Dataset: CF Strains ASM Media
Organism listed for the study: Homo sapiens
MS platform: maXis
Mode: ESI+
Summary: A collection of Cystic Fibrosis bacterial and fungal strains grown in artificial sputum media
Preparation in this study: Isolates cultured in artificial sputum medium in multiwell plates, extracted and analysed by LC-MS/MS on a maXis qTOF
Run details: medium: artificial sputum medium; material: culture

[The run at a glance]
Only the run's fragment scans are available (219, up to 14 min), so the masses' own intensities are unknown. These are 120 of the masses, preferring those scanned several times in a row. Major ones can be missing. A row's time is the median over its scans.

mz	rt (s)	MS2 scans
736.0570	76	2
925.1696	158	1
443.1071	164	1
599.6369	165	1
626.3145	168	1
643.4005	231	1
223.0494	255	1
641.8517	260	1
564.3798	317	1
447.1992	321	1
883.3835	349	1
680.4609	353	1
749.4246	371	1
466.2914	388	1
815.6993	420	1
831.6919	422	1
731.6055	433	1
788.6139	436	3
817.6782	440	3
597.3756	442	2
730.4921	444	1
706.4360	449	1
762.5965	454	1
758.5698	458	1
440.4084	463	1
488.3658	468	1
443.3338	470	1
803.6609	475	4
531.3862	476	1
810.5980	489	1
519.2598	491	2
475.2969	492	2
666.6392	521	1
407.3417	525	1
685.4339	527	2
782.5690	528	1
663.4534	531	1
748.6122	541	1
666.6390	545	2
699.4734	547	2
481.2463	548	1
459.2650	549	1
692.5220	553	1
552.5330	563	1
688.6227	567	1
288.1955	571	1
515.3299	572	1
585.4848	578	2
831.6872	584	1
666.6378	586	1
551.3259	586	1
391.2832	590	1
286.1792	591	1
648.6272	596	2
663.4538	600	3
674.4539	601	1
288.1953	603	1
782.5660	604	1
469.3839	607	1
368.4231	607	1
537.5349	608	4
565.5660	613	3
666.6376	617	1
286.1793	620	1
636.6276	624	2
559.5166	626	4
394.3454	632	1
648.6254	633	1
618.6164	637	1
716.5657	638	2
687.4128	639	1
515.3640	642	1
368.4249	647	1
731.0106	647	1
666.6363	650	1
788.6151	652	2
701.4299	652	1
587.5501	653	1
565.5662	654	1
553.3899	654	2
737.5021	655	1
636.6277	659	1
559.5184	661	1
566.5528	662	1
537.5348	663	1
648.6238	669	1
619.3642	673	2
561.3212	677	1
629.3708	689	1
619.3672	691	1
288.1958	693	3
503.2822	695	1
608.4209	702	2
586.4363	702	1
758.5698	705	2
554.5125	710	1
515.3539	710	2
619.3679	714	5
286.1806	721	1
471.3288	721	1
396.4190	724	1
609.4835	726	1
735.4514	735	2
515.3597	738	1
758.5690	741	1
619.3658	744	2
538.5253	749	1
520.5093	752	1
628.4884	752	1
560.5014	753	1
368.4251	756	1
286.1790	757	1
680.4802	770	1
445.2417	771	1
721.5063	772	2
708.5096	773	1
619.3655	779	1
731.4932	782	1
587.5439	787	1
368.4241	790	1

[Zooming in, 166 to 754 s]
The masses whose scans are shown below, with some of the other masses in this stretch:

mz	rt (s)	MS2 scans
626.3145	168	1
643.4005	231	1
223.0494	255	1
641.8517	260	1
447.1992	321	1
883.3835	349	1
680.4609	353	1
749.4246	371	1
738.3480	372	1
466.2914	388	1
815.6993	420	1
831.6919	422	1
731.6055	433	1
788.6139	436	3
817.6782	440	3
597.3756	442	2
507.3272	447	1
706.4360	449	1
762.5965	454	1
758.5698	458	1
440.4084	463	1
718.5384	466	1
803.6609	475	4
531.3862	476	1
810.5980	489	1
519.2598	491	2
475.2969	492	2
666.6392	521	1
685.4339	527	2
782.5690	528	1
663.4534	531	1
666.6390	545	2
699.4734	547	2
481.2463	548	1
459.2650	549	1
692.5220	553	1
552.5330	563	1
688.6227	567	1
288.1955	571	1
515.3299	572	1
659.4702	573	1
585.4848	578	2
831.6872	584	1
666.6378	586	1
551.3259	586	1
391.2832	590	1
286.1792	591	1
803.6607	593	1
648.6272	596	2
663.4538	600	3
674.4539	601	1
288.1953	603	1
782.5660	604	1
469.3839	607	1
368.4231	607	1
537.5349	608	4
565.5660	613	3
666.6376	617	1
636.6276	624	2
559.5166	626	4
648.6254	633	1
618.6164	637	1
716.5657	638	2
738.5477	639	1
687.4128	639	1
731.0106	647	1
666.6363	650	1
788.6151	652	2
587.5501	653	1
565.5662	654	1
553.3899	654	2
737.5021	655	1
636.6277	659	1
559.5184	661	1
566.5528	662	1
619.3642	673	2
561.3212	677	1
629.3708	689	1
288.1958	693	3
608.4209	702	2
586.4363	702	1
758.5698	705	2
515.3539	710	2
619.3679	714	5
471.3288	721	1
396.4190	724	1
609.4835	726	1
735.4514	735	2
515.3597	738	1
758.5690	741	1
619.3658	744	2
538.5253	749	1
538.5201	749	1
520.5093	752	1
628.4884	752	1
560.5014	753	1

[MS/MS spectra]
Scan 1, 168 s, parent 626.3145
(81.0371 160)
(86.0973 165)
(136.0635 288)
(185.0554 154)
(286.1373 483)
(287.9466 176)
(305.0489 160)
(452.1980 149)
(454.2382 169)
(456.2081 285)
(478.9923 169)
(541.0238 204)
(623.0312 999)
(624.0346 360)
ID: Tentative composition C27H44N7O10+. The call may need more than this one scan. Confidence 0.56.
Structure candidates for C27H43N7O10 [M+H]+, most likely first: 10% CC(C)C(N)C(=O)NCC(=O)N1CCCC1C(=O)N1CC(O)CC1C(=O)NCC(=O)N1CCCC1C(=O)NC(CO)C(=O)O (in silico); 90% not listed
Peaks: 86.0973 C5H12N+; 185.0554 C7H9N2O4+; 452.1980 C16H30N5O10+

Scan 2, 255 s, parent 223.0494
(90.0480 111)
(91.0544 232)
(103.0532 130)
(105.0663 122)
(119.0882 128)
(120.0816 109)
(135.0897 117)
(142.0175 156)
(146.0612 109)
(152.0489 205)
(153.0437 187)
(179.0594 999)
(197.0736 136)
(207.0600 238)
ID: Neutral losses: CO2 to 179.0594. Low-mass fragments fit 91.0544 C7H7+. Commonly read as 91.0544 (benzyl or tropylium), though other structures fit.

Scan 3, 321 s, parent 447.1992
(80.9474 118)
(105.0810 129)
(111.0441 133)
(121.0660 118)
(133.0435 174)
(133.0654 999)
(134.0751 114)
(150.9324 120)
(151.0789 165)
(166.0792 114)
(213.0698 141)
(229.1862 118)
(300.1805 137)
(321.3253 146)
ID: Tentatively Didrovaltrate, CC(=O)OC1CC2C(COC(=O)CC(C)C)=COC(OC(=O)CC(C)C)C2C12CO2 (C22H32O8, [M+Na]+). Confidence 0.56. Likely class: Prenol lipids.
Structure candidates for C22H32O8 [M+Na]+, most likely first: 56% Didrovaltrate, CC(=O)OC1CC2C(COC(=O)CC(C)C)=COC(OC(=O)CC(C)C)C2C12CO2; 18% 5,6-dihydrovaltrate, CC(=O)OCC1=COC(OC(=O)CC(C)C)C2C1CC(OC(=O)CC(C)C)C21CO1; 26% not listed
Peaks: 111.0441 C6H7O2+; 121.0660 C8H9O+; 133.0654 C9H9O+; 213.0698 C17H9+

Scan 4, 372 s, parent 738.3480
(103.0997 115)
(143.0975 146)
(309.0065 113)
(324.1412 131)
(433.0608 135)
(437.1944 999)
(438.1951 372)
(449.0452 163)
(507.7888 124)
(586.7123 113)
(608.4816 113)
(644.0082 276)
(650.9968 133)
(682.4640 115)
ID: Candidate ion formulas, none certain: C33H57NO15P+, score 0.10.

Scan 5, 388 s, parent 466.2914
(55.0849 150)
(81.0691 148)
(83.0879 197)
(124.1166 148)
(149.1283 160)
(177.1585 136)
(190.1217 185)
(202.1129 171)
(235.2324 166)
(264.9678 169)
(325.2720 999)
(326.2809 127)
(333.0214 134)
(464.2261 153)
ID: Tentative composition C22H45NO7P+. Some main peaks are unassigned, so the spectrum may be mixed.

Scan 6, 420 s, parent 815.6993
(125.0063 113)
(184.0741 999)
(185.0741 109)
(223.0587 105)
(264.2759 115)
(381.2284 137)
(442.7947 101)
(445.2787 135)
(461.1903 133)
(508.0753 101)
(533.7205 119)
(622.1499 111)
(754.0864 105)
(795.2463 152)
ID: [M+H]+ of SM 42:1;O2, C47H95N2O6P (rule-based lipid annotation).
Peaks: 184.0741 C5H15NO4P+

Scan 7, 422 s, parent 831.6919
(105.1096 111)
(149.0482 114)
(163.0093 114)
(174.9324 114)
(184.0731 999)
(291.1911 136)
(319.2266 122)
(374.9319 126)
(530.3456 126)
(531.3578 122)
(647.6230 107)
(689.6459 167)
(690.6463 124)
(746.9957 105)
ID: Tentative composition C47H96N2O7P+. This scan alone may not settle the call. Confidence 0.80.
Peaks: 184.0731 C5H15NO4P+; 319.2266 C20H31O3+

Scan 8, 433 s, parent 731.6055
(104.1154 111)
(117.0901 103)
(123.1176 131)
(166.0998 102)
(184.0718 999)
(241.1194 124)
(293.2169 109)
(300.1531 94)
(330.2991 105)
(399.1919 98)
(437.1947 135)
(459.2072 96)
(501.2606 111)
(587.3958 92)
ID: SM 36:1;O2, C41H83N2O6P, [M+H]+; sphingomyelin by its class-specific fragments. Sum composition; the individual chains are not resolved.
Peaks: 117.0901 C6H13O2+; 123.1176 C9H15+; 184.0718 C5H15NO4P+; 330.2991 C19H40NO3+

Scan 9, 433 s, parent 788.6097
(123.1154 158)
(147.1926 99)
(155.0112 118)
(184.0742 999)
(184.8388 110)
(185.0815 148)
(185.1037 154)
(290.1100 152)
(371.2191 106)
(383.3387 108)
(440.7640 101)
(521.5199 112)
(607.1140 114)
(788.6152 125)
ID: Tentatively the lipid PC 36:1 (C44H86NO8P, [M+H]+). This scan alone may not settle the call. Confidence 0.64.
Peaks: 155.0112 C3H8O5P+; 185.0815 C9H13O4+; 788.6152 C44H87NO8P+ precursor

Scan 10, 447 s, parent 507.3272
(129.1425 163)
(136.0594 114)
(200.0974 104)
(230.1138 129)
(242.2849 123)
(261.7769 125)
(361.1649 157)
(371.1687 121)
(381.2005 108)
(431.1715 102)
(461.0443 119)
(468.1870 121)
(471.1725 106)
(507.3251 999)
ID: Tentative composition C27H48NaO7+. Another ion of the same compound would help confirm this. Some main peaks are unassigned, so the spectrum may be mixed.

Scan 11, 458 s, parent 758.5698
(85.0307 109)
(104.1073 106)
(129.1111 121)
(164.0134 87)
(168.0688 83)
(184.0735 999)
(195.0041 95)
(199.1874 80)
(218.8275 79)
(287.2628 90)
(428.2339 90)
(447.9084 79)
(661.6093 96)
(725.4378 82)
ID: phosphatidylcholine; PC 34:2; C42H80NO8P; [M+H]+. Only the total of carbons and double bonds is known.
Peaks: 104.1073 C5H14NO+; 184.0735 C5H15NO4P+; 195.0041 C5H8O6P+

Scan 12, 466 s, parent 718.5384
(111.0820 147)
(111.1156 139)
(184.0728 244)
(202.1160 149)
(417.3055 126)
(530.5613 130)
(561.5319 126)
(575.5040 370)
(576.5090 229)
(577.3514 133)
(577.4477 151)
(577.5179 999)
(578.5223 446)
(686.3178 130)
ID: The ion is C39H77NO8P+. Confidence 0.98. Likely class: Glycerophospholipids.
Peaks: 111.1156 C8H15+; 184.0728 C5H15NO4P+; 575.5040 C37H67O4+; 576.5090 C33H71NO4P+; 577.5179 C37H69O4+

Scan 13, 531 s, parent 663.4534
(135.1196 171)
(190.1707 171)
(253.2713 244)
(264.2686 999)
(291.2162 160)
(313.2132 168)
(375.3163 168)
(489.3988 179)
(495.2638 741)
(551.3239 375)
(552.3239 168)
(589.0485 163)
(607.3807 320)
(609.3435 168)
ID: The ion is C42H64O4P+. This scan alone may not settle the call. Some main peaks are unassigned, so the spectrum may be mixed.

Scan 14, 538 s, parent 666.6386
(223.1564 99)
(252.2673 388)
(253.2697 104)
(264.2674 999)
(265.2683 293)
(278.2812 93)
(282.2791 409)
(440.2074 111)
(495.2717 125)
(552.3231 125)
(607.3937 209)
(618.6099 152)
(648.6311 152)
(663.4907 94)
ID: Ion C42H84NO4+, likely [M+H]+ of C42H83NO4; structure open. Confidence 0.81. Likely class: Sphingolipids.
Peaks: 252.2673 C17H34N+; 264.2674 C18H34N+; 282.2791 C18H36NO+; 648.6311 C42H82NO3+ (loss of H2O)

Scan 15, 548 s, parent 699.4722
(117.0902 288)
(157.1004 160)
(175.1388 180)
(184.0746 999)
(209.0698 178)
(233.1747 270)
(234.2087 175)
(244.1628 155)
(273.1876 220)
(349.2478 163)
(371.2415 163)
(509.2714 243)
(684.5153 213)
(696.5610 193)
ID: Tentative composition C37H68N2O8P+.
Peaks: 117.0902 C6H13O2+; 157.1004 C12H13+; 233.1747 C12H25O4+

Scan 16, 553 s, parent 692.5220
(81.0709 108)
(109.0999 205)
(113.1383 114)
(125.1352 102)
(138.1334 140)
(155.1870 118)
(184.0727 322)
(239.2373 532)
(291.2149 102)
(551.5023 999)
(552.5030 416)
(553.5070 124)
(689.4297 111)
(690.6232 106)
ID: The ion is C37H75NO8P+. Confidence 1.00. Likely class: Glycerophospholipids.
Peaks: 81.0709 C6H9+; 109.0999 C8H13+; 184.0727 C5H15NO4P+; 239.2373 C16H31O+; 291.2149 C15H31O5+; 551.5023 C35H67O4+

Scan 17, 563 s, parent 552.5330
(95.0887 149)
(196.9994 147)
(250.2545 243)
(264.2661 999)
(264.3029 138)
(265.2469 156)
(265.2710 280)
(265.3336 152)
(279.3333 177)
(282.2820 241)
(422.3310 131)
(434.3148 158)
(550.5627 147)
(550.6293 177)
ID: The fragments point to ceramide: Cer 18:1;O2/17:0, C35H69NO3, [M+H]+. Double-bond positions are not determined.
Peaks: 250.2545 C17H32N+

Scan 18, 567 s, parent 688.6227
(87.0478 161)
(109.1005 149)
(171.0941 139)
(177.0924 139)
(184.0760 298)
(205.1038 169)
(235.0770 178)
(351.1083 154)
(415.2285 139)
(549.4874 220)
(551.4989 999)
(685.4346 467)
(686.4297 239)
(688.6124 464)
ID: Tentative composition C42H83NNaO4+. Another ion of the same compound would help confirm this.

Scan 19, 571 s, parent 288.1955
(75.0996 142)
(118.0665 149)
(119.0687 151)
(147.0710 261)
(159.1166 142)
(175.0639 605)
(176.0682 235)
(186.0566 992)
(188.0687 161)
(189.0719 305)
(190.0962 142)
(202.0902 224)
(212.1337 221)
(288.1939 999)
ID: Tentative composition C18H26NO2+. Some main peaks are unassigned, so the spectrum may be mixed.

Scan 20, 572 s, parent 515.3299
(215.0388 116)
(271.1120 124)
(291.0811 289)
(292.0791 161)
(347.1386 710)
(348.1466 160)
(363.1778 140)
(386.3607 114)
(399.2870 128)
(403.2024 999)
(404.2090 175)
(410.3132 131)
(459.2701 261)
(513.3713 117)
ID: Tentative composition C31H48O4P+. Confidence 0.57.
Peaks: 271.1120 C20H15O+; 347.1386 C19H24O4P+; 403.2024 C23H32O4P+

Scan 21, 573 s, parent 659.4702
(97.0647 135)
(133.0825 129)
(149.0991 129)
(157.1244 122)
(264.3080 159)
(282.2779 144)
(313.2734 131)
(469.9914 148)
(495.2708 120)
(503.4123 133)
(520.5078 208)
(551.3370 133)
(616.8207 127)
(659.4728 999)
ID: Tentative composition C34H68NaO10+. Another ion of the same compound would help confirm this. Some main peaks are unassigned, so the spectrum may be mixed.

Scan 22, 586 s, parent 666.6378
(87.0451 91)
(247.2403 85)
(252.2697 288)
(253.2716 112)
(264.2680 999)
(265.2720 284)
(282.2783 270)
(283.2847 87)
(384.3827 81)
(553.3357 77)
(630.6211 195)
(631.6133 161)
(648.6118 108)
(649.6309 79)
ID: Ion C42H84NO4+, likely [M+H]+ of C42H83NO4; structure open. Confidence 0.98.
Peaks: 87.0451 C4H7O2+; 247.2403 C18H31+; 252.2697 C17H34N+; 264.2680 C18H34N+; 282.2783 C18H36NO+; 384.3827 C24H50NO2+; 630.6211 C42H80NO2+ (loss of 2 H2O)

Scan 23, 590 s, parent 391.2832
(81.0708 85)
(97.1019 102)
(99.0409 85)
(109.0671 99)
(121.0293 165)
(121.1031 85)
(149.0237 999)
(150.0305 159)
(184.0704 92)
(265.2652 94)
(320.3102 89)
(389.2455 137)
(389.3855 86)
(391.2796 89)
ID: Ion C24H39O4+, likely [M+H]+ of C24H38O4; structure open. Confidence 0.97. Likely class: Benzene and substituted derivatives.
Structure candidates for C24H38O4 [M+H]+, most likely first: 6% 2-hexadecoxycarbonylbenzoic acid, CCCCCCCCCCCCCCCCOC(=O)c1ccccc1C(=O)O; 5% Dioctyl Phthalate, CCCCCCCCOC(=O)c1ccccc1C(=O)OCCCCCCCC; 3% 2-O-octan-3-yl 1-O-octyl benzene-1,2-dicarboxylate, CCCCCCCCOC(=O)c1ccccc1C(=O)OC(CC)CCCCC; 86% not listed
Peaks: 81.0708 C6H9+; 97.1019 C7H13+; 121.0293 C7H5O2+; 149.0237 C8H5O3+

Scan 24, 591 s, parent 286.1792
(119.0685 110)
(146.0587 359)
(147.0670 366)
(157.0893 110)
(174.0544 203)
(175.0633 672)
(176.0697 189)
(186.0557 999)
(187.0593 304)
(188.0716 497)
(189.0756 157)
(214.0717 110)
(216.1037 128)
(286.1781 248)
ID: Ion C18H24NO2+, likely [M+H]+ of C18H23NO2; structure open. Confidence 0.76.
Peaks: 174.0544 C10H8NO2+; 176.0697 C10H10NO2+; 186.0557 C11H8NO2+; 188.0716 C11H10NO2+ (loss of C7H14); 216.1037 C13H14NO2+ (loss of C5H10); 286.1781 C18H24NO2+ precursor

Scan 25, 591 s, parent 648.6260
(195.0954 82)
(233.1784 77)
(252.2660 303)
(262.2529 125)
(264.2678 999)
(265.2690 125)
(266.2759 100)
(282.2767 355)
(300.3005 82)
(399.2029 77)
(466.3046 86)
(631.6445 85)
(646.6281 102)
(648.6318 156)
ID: [M+H]+ of Cer 18:1;O2/24:1, C42H81NO3 (rule-based lipid annotation). Double-bond positions are not determined.
Peaks: 262.2529 C18H32N+; 264.2678 C18H34N+; 648.6318 C42H82NO3+ precursor

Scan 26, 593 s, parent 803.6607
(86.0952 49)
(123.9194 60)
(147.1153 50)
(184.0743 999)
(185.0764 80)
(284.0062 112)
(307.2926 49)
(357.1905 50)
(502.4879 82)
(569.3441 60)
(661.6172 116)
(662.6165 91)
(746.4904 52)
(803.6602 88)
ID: Tentative composition C45H92N2O7P+.
Peaks: 86.0952 C5H12N+; 662.6165 C39H85NO4P+; 803.6602 C45H92N2O7P+ precursor

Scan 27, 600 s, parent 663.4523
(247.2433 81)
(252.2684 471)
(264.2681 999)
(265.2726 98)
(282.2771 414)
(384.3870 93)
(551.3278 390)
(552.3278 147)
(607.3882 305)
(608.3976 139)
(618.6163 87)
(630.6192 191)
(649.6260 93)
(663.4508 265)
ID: The ion is C42H64O4P+. This scan alone may not settle the call. Some main peaks are unassigned, so the spectrum may be mixed.

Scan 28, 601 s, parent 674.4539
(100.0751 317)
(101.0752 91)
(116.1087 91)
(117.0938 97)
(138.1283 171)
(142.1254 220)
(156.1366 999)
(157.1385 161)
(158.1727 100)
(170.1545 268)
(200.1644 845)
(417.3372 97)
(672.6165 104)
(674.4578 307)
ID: Low-mass fragments fit 138.1283 C9H16N+.

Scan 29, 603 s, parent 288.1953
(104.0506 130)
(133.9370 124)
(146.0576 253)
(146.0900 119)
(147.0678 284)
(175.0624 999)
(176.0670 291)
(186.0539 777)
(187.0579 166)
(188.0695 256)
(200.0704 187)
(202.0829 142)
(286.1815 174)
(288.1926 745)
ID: Low-mass fragments fit 104.0506 C7H6N+.

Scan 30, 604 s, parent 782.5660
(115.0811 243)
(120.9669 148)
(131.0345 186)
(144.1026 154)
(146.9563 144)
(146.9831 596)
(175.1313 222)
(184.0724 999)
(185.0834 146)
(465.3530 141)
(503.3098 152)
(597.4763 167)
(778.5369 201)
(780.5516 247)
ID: Likely the lipid PC 36:4 (C44H80NO8P, [M+H]+). Confidence 0.74.
Peaks: 131.0345 C5H7O4+; 144.1026 C7H14NO2+; 146.9831 C4H4O4P+; 184.0724 C5H15NO4P+; 465.3530 C28H50O3P+; 503.3098 C26H48O7P+

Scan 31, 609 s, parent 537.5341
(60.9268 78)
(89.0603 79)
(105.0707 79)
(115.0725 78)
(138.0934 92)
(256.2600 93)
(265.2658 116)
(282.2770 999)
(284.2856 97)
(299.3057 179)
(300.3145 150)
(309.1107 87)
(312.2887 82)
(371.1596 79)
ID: Tentative composition C34H69N2O2+. Confidence 0.57.
Structure candidates for C34H68N2O2 [M+H]+, most likely first: 38% N-[2-(hexadecanoylamino)ethyl]hexadecanamide, CCCCCCCCCCCCCCCC(=O)NCCNC(=O)CCCCCCCCCCCCCCC; 62% not listed
Peaks: 105.0707 C8H9+; 265.2658 C17H33N2+; 282.2770 C18H36NO+; 299.3057 C18H39N2O+; 312.2887 C19H38NO2+

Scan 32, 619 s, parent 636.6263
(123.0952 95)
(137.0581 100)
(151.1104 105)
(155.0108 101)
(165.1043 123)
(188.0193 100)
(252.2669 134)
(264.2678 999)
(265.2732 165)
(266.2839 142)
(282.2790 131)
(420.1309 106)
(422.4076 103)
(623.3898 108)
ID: [M+H]+ of Cer 18:1;O2/23:0, C41H81NO3 (rule-based lipid annotation). Double-bond positions are not determined.
Peaks: 151.1104 C10H15O+; 252.2669 C17H34N+; 264.2678 C18H34N+; 266.2839 C18H36N+; 282.2790 C18H36NO+

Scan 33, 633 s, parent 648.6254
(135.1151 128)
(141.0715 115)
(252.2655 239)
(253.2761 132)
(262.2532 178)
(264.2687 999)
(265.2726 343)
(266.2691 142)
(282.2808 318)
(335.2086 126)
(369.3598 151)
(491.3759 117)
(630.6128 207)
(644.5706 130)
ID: Level 3: Cer 18:1;O2/24:1 | C42H81NO3 | [M+H]+. Double-bond positions are not determined.
Peaks: 262.2532 C18H32N+; 264.2687 C18H34N+; 282.2808 C18H36NO+

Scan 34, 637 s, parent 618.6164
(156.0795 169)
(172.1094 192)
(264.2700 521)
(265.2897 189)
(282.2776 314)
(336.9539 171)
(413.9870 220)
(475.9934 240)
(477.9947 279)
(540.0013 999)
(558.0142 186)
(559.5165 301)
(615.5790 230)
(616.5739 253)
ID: Lipid: Cer 18:1;O2/23:0 (C41H81NO3, [M+H-H2O]+).
Peaks: 264.2700 C18H34N+; 265.2897 C19H37+; 282.2776 C18H36NO+

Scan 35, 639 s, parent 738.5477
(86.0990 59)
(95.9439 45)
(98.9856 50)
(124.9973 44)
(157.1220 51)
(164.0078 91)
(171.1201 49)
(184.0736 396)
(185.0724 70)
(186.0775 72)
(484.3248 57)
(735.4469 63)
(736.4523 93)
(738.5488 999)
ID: [M+H]+ of PC O-34:5, C42H76NO7P (rule-based lipid annotation). Only the total of carbons and double bonds is known.
Peaks: 157.1220 C9H17O2+; 184.0736 C5H15NO4P+; 738.5488 C42H77NO7P+ precursor

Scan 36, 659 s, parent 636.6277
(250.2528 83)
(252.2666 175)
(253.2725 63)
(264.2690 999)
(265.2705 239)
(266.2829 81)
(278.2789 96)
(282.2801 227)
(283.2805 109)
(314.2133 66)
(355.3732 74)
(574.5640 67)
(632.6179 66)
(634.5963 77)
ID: Cer 18:1;O2/23:0, C41H81NO3, [M+H]+; ceramide by its class-specific fragments.
Peaks: 250.2528 C17H32N+; 252.2666 C17H34N+; 264.2690 C18H34N+; 266.2829 C18H36N+; 282.2801 C18H36NO+

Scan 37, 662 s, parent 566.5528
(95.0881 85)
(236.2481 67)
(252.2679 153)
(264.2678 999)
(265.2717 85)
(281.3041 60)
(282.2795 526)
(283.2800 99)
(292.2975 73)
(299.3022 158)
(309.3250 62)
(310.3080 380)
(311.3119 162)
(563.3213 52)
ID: Lipid: Cer 18:1;O2/18:0 (C36H71NO3, [M+H]+). Double-bond positions are not determined.
Peaks: 252.2679 C17H34N+; 264.2678 C18H34N+; 282.2795 C18H36NO+; 292.2975 C20H38N+; 310.3080 C20H40NO+

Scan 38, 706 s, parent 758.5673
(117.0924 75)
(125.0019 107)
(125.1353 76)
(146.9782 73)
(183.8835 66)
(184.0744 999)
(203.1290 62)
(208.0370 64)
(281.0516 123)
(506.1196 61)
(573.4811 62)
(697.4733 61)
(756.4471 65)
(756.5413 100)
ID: [M+H]+ of PC 34:2, C42H80NO8P. Confidence 1.00.
Peaks: 203.1290 C10H19O4+; 208.0370 C6H11NO5P+

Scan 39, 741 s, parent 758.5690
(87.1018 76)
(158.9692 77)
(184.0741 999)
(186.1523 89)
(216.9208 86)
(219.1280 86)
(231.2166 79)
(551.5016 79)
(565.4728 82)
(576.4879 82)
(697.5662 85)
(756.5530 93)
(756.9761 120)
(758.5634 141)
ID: Lipid: PC 34:2 (C42H80NO8P, [M+H]+). Sum composition; the individual chains are not resolved.
Peaks: 158.9692 CH4O7P+; 184.0741 C5H15NO4P+; 551.5016 C35H67O4+; 565.4728 C35H66O3P+; 758.5634 C42H81NO8P+ precursor

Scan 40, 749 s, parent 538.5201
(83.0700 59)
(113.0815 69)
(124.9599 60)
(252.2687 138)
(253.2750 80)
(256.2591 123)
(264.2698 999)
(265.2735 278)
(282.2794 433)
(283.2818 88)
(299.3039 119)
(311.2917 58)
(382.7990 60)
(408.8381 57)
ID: The fragments point to ceramide: Cer 18:1;O2/16:0, C34H67NO3, [M+H]+. Double-bond positions are not determined.
Peaks: 252.2687 C17H34N+; 264.2698 C18H34N+; 282.2794 C18H36NO+

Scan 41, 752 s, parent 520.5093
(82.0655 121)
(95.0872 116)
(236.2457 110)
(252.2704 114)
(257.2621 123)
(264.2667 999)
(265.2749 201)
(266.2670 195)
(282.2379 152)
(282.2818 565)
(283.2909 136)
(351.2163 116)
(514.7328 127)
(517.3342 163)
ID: Level 3: Cer 18:1;O2/16:0 | C34H67NO3 | [M+H-H2O]+. Double-bond positions are not determined.
Peaks: 82.0655 C5H8N+; 252.2704 C17H34N+; 264.2667 C18H34N+

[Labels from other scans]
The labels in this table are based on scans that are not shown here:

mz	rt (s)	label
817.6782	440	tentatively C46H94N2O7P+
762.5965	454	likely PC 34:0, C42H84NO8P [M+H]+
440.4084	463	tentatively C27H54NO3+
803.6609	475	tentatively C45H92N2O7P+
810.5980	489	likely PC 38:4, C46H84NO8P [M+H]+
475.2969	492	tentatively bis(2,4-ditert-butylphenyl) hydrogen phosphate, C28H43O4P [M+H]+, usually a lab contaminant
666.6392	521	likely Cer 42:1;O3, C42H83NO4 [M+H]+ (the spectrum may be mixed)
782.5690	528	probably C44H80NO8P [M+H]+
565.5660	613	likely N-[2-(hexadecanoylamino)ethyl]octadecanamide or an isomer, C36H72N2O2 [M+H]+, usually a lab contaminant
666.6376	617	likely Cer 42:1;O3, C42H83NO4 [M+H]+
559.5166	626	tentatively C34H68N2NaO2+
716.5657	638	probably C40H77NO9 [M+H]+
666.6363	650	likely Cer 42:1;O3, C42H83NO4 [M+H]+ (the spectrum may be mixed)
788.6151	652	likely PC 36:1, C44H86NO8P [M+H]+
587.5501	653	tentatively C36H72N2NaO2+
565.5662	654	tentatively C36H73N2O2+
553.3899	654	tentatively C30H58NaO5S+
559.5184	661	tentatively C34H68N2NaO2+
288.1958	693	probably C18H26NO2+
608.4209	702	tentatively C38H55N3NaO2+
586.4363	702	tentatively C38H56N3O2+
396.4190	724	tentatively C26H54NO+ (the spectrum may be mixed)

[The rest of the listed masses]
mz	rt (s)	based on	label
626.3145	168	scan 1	tentatively C27H44N7O10+
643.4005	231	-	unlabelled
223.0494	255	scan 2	unlabelled
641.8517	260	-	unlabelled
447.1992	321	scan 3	tentatively Didrovaltrate, C22H32O8 [M+Na]+
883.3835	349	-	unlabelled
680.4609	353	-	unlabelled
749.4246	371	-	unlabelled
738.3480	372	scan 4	unlabelled
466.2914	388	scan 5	tentatively C22H45NO7P+ (the spectrum may be mixed)
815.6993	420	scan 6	SM 42:1;O2, C47H95N2O6P [M+H]+
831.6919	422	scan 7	tentatively C47H96N2O7P+
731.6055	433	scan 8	SM 36:1;O2, C41H83N2O6P [M+H]+
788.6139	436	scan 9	tentatively PC 36:1, C44H86NO8P [M+H]+
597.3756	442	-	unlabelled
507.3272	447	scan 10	tentatively C27H48NaO7+ (the spectrum may be mixed)
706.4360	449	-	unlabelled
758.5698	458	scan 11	PC 34:2, C42H80NO8P [M+H]+
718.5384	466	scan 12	C39H77NO8P+
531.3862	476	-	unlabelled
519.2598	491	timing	probably [M+2Na-H]+ of the molecule that gives 475.2969 (C28H43O4P), usually a lab contaminant
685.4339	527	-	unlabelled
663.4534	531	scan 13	probably C42H64O4P+ (the spectrum may be mixed)
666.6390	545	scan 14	probably C42H83NO4 [M+H]+
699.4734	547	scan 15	tentatively C37H68N2O8P+
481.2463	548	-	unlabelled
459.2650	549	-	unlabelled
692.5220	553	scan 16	C37H75NO8P+
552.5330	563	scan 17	Cer 18:1;O2/17:0, C35H69NO3 [M+H]+
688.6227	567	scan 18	tentatively C42H83NNaO4+
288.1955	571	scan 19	tentatively C18H26NO2+ (the spectrum may be mixed)
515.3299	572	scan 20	tentatively C31H48O4P+
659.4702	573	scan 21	tentatively C34H68NaO10+ (the spectrum may be mixed)
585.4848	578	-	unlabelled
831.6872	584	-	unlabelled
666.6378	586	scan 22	probably C42H83NO4 [M+H]+
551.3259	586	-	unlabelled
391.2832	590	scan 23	probably C24H38O4 [M+H]+
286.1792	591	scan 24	probably C18H23NO2 [M+H]+
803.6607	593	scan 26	tentatively C45H92N2O7P+
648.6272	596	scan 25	Cer 18:1;O2/24:1, C42H81NO3 [M+H]+
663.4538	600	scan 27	probably C42H64O4P+ (the spectrum may be mixed)
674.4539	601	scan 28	unlabelled
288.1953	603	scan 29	unlabelled
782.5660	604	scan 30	likely PC 36:4, C44H80NO8P [M+H]+
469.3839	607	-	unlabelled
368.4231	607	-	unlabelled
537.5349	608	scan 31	tentatively C34H69N2O2+
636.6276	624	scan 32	Cer 18:1;O2/23:0, C41H81NO3 [M+H]+
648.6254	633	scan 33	Cer 18:1;O2/24:1, C42H81NO3 [M+H]+
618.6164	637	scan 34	Cer 18:1;O2/23:0, C41H81NO3 [M+H-H2O]+
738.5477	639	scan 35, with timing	PC O-34:5, C42H76NO7P [M+H]+, though it may just be [M+Na]+ of the molecule that gives 716.5657 (C40H77NO9)
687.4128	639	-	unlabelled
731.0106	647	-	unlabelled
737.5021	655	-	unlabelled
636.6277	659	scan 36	Cer 18:1;O2/23:0, C41H81NO3 [M+H]+
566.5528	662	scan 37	Cer 18:1;O2/18:0, C36H71NO3 [M+H]+
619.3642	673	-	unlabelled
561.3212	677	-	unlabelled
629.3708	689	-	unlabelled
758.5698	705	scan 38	PC 34:2, C42H80NO8P [M+H]+
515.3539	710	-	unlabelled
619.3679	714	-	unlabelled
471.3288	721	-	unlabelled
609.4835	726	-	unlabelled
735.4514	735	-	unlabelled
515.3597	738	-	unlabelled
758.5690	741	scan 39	PC 34:2, C42H80NO8P [M+H]+
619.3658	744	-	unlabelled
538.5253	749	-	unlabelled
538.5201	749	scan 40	Cer 18:1;O2/16:0, C34H67NO3 [M+H]+
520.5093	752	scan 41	Cer 18:1;O2/16:0, C34H67NO3 [M+H-H2O]+
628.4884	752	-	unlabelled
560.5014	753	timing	probably [M+Na]+ of the molecule that gives 538.5201 (Cer 18:1;O2/16:0)

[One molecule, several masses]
- At 492 s, 2 masses probably come from one molecule, tentatively bis(2,4-ditert-butylphenyl) hydrogen phosphate (C28H43O4P), usually a lab contaminant: 475.2969 [M+H]+ and 519.2598 [M+2Na-H]+.
- At 749 s, 2 masses probably come from one molecule, Cer 18:1;O2/16:0 (C34H67NO3): 538.5201 [M+H]+ and 560.5014 [M+Na]+.